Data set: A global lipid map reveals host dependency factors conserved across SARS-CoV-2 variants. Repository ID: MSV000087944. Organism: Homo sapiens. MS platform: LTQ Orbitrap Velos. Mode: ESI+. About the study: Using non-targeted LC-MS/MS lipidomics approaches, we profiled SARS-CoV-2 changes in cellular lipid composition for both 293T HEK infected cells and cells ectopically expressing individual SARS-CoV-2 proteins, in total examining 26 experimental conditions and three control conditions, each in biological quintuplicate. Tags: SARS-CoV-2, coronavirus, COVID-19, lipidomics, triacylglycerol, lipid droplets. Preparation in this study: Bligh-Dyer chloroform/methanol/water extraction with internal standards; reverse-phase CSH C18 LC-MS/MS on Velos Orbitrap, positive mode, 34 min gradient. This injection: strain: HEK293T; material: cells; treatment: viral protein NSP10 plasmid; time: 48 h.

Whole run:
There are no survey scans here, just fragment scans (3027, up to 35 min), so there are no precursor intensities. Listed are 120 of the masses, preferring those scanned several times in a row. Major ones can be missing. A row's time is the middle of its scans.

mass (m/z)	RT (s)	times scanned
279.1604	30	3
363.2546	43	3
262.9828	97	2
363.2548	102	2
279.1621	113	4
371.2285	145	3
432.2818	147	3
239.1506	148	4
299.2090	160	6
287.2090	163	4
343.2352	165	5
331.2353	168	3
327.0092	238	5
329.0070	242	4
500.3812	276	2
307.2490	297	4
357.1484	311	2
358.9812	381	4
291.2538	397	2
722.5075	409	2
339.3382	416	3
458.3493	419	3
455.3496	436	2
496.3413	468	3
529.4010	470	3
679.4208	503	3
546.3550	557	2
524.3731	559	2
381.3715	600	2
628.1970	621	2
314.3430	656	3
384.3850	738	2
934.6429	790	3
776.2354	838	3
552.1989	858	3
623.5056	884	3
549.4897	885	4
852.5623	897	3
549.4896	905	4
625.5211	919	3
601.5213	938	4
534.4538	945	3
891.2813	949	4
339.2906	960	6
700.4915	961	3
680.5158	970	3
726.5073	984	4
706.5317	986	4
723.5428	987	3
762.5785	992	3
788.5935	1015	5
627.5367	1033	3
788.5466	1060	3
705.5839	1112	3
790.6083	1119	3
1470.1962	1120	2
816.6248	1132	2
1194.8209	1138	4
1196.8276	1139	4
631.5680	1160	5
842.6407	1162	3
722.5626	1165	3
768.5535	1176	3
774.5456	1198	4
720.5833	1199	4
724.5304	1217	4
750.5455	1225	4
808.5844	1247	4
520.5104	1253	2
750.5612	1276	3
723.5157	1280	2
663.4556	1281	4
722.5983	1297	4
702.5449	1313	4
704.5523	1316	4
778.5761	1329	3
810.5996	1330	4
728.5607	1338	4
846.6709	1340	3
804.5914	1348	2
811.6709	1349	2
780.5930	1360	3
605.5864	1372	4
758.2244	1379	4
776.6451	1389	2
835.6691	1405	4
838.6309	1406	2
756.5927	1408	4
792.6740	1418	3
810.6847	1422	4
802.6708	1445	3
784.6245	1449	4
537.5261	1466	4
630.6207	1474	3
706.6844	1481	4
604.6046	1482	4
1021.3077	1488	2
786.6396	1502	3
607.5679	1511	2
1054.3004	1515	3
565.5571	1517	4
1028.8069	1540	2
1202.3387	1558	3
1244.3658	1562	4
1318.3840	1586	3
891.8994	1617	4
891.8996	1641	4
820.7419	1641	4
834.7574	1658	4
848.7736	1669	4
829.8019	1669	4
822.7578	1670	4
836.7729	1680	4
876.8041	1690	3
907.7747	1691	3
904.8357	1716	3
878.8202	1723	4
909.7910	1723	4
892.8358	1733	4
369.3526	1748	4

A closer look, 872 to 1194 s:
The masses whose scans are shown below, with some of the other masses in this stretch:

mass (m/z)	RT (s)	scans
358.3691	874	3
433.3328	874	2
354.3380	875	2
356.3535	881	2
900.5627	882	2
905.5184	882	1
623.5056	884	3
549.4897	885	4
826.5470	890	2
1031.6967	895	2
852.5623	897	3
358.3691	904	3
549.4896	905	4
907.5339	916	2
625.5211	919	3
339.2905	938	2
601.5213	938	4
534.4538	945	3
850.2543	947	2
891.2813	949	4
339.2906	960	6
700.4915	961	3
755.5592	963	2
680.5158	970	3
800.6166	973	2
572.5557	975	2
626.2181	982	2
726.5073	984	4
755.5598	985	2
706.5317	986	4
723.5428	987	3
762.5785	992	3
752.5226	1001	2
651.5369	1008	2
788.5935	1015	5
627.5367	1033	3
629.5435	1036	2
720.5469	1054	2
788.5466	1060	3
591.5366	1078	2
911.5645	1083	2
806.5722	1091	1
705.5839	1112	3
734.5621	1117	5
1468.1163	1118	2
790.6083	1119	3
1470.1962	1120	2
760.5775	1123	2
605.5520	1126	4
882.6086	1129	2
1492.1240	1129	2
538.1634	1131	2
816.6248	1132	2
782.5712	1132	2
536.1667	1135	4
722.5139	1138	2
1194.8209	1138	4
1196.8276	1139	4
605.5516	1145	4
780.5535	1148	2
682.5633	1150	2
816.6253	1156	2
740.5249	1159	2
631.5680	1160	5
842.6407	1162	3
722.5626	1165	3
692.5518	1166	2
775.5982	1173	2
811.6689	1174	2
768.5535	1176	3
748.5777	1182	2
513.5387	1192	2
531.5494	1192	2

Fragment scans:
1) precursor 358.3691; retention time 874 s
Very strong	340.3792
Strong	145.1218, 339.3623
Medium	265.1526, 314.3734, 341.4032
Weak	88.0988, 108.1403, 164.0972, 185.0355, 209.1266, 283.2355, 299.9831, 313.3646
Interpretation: Tentative composition C22H48NO2+. Much of the strong signal is not assigned to this ion.

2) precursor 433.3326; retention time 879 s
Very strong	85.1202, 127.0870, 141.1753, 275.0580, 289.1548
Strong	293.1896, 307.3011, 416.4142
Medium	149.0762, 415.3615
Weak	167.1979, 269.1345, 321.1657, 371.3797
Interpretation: Tentative composition C27H45O4+. This scan alone may not settle the call. Much of the strong signal is not assigned to this ion.

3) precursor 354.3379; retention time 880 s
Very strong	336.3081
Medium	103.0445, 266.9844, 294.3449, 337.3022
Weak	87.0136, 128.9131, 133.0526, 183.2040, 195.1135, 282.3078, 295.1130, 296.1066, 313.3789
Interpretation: Tentative composition C22H44NO2+. This scan alone may not settle the call. Much of the strong signal is not assigned to this ion.

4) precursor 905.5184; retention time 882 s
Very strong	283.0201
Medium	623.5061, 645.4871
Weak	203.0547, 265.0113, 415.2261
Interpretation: [M+Na]+ of PI 38:6, C47H79O13P. Estimated probability 0.98.

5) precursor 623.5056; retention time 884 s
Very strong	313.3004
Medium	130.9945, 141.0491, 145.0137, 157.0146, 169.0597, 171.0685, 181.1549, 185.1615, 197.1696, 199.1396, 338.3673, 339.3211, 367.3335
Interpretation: Composition C41H67O4+; not identified further. This scan alone may not settle the call. Much of the strong signal is not assigned to this ion.

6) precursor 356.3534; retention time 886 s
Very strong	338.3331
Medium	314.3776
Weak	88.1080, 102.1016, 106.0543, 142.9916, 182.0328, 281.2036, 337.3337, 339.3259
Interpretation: Tentative composition C22H46NO2+. Much of the strong signal is not assigned to this ion.

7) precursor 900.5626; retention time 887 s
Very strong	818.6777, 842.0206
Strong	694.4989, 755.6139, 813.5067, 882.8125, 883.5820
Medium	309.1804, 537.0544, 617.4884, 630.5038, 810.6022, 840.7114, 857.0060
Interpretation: Elutes with scan 4, and the two masses fit one molecule, C47H79O13P, as [M+Na]+ there and [M+NH4]+ here. So this ion is probably C47H83NO13P+.

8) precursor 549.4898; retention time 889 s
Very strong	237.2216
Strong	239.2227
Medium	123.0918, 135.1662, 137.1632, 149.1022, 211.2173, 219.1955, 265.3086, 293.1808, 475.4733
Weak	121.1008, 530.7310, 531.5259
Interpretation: Assigned ions: 237.2216 C16H29O+, 219.1955 C12H27O3+, 121.1008 C9H13+. Tentative composition C35H65O4+. Much of the strong signal is not assigned to this ion.

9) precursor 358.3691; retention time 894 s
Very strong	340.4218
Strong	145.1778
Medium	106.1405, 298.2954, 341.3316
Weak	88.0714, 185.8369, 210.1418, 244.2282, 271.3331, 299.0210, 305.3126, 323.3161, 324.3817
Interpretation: Composition C22H48NO2+; not identified further. Much of the strong signal is not assigned to this ion.

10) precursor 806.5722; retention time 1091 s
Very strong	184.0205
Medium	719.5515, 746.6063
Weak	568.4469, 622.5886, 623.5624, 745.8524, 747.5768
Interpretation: Tentative composition C46H81NO8P+. This scan alone may not settle the call.

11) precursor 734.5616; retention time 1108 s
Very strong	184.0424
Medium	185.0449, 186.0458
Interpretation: Candidate ion formulas, none certain: C40H82NO6P2+, score 0.09. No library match.

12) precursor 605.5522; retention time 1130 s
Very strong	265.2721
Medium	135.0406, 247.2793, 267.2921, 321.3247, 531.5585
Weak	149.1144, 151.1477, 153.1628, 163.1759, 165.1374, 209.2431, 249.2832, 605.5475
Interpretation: Tentative composition C39H73O4+. This scan alone may not settle the call. Much of the strong signal is not assigned to this ion.

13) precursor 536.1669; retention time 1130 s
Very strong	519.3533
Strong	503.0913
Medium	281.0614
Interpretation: Reads as siloxane background ion. This scan alone may not settle the call. Estimated probability 0.93.

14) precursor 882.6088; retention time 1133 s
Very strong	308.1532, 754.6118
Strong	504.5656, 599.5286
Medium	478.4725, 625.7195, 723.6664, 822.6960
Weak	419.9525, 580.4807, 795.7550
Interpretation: Tentative composition C45H89NO13P+. This ion alone may not settle the call.

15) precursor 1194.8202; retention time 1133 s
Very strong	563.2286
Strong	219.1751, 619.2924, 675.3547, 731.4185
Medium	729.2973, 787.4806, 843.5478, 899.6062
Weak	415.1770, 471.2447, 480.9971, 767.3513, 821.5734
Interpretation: Tentative composition C73H112NO12+. Estimated probability 0.35.

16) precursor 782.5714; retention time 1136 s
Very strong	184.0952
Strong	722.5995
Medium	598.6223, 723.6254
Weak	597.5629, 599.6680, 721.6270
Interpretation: Tentative composition C44H81NO8P+. This scan alone may not settle the call.

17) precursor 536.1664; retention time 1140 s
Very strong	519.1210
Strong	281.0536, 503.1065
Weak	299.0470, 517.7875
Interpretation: Reads as siloxane background ion. This scan alone may not settle the call. Estimated probability 0.93.

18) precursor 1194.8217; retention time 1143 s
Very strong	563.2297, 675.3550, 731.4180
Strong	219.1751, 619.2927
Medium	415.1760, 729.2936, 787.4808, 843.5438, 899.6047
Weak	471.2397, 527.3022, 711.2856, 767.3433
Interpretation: Tentative composition C73H112NO12+. Estimated probability 0.35.

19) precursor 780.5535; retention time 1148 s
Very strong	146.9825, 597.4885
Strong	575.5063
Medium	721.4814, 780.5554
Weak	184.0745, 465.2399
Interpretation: Neutral losses: C3H9N to 721.4814. Ion C42H80NNaO8P+, likely [M+Na]+ of C42H80NO8P; structure open. Estimated probability 0.83. Likely class: Glycerophospholipids.

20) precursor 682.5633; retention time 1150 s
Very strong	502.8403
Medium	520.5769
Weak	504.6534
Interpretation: Composition C40H76NO7+; not identified further. This scan alone may not settle the call. Much of the strong signal is not assigned to this ion.

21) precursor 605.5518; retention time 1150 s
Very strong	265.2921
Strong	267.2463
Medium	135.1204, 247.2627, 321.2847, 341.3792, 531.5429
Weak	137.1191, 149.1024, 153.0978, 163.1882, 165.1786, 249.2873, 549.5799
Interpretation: Tentative composition C39H73O4+. Much of the strong signal is not assigned to this ion.

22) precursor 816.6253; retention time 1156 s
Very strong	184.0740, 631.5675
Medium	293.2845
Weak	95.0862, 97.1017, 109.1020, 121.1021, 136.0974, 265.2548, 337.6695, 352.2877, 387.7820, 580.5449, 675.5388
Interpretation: Fragments with one fitting formula: 121.1021 C9H13+, 109.1020 C8H13+, 95.0862 C7H11+. No formula scored well. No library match.

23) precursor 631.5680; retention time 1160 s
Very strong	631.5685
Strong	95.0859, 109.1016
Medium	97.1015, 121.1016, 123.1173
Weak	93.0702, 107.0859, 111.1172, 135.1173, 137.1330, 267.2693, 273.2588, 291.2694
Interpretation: Fragments: 109.1016 C8H13+, 95.0859 C7H11+. Ion C41H75O4+, likely [M+H-H2O]+ of C41H76O5; structure open. Estimated probability 0.88. Likely class: Glycerolipids.

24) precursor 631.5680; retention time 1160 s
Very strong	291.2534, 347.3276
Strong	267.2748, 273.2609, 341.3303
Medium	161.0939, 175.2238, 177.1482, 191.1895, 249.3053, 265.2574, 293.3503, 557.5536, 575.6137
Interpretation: Assigned ions: 291.2534 C16H35O4+, 177.1482 C9H21O3+. Tentative composition C41H75O4+. Much of the strong signal is not assigned to this ion.

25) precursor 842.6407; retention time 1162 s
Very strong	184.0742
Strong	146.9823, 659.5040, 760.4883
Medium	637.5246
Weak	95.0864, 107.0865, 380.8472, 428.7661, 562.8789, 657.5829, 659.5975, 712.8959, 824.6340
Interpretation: Fragments with one fitting formula: 107.0865 C8H11+, 95.0864 C7H11+. No formula scored well. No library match.

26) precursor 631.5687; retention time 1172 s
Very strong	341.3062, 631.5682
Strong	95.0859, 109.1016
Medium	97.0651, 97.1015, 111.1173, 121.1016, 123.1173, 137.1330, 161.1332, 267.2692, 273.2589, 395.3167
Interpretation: Ion C41H75O4+, likely [M+H-H2O]+ of C41H76O5; structure open. Estimated probability 0.91. Likely class: Glycerolipids.

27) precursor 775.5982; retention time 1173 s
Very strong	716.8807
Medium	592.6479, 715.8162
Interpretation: Tentative composition C42H84N2O8P+. Much of the strong signal is not assigned to this ion.

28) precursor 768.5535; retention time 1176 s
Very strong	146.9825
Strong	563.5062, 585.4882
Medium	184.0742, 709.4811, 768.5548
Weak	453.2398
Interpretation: Neutral losses: C3H9N to 709.4811. Fragments: 709.4811 C38H71NaO8P+, 563.5062 C36H67O4+, 146.9825 C2H5NaO4P+. Ion C41H80NNaO8P+, likely [M+Na]+ of C41H80NO8P; structure open. Estimated probability 0.74. Likely class: Glycerophospholipids.

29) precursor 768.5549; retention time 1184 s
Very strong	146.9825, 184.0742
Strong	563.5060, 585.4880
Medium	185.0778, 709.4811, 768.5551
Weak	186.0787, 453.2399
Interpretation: Neutral losses: C3H9N to 709.4811. Assigned ions: 709.4811 C38H71NaO8P+, 563.5060 C36H67O4+, 146.9825 C2H5NaO4P+. Tentative composition C41H80NNaO8P+. Estimated probability 0.74. Likely class: Glycerophospholipids.

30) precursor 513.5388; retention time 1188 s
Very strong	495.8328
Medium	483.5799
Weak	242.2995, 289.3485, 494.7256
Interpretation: Reads as inorganic or metal-containing ion. This scan alone may not settle the call. Estimated probability 0.78.

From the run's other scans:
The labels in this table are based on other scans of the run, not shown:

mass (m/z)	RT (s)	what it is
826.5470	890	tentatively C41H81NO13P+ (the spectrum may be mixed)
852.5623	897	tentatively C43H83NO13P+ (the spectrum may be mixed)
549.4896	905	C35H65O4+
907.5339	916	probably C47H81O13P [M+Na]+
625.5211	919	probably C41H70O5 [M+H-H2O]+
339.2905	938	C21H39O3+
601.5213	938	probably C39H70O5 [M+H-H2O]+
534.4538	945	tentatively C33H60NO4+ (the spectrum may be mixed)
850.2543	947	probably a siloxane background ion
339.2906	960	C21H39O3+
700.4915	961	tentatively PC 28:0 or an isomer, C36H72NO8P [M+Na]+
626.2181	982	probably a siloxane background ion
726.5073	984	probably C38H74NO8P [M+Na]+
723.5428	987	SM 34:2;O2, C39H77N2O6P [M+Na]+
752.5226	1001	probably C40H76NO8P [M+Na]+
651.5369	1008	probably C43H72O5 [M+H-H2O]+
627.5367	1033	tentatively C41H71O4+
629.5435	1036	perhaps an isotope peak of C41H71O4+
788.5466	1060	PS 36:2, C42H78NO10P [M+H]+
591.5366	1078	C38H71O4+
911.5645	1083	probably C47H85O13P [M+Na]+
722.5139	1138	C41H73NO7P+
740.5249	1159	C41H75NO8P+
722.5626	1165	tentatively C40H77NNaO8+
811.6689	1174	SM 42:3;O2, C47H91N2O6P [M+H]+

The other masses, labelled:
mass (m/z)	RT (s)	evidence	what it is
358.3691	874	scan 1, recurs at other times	tentatively C22H48NO2+ (the spectrum may be mixed) (perhaps background, or a peak's tail)
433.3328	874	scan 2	tentatively C27H45O4+ (the spectrum may be mixed)
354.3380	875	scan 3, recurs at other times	tentatively C22H44NO2+ (the spectrum may be mixed) (perhaps background, or a peak's tail)
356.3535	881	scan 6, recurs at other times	tentatively C22H46NO2+ (the spectrum may be mixed) (perhaps background, or a peak's tail)
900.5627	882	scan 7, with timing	probably [M+NH4]+ of the molecule that gives 905.5184 (PI 38:6)
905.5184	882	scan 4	PI 38:6, C47H79O13P [M+Na]+
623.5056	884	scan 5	probably C41H67O4+ (the spectrum may be mixed)
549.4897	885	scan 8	tentatively C35H65O4+ (the spectrum may be mixed)
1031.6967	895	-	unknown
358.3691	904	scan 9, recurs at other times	probably C22H48NO2+ (the spectrum may be mixed) (perhaps background, or a peak's tail)
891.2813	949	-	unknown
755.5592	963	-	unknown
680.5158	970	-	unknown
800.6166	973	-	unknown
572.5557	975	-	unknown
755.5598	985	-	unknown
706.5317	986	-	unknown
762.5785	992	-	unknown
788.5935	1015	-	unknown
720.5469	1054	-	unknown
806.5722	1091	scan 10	tentatively C46H81NO8P+
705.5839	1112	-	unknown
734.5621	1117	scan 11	unknown
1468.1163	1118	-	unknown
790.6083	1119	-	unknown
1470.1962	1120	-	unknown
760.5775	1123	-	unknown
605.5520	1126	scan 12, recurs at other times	tentatively C39H73O4+ (the spectrum may be mixed) (perhaps background, or a peak's tail)
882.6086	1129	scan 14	tentatively C45H89NO13P+
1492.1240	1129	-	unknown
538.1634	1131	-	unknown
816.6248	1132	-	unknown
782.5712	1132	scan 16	tentatively C44H81NO8P+
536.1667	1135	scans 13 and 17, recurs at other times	probably a siloxane background ion (perhaps background, or a peak's tail)
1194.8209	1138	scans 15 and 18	tentatively C73H112NO12+
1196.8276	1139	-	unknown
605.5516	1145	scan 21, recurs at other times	tentatively C39H73O4+ (the spectrum may be mixed) (perhaps background, or a peak's tail)
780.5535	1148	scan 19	probably C42H80NO8P [M+Na]+
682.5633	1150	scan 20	probably C40H76NO7+ (the spectrum may be mixed)
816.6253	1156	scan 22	unknown
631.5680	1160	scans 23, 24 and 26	probably C41H76O5 [M+H-H2O]+
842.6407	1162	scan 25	unknown
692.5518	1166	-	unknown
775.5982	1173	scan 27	tentatively C42H84N2O8P+ (the spectrum may be mixed)
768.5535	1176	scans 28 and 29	probably C41H80NO8P [M+Na]+
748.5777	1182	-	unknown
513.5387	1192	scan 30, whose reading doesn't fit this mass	unknown
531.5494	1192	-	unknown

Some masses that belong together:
- At 882 s, 2 masses probably come from one molecule, PI 38:6 (C47H79O13P): 905.5184 [M+Na]+ and 900.5627 [M+NH4]+.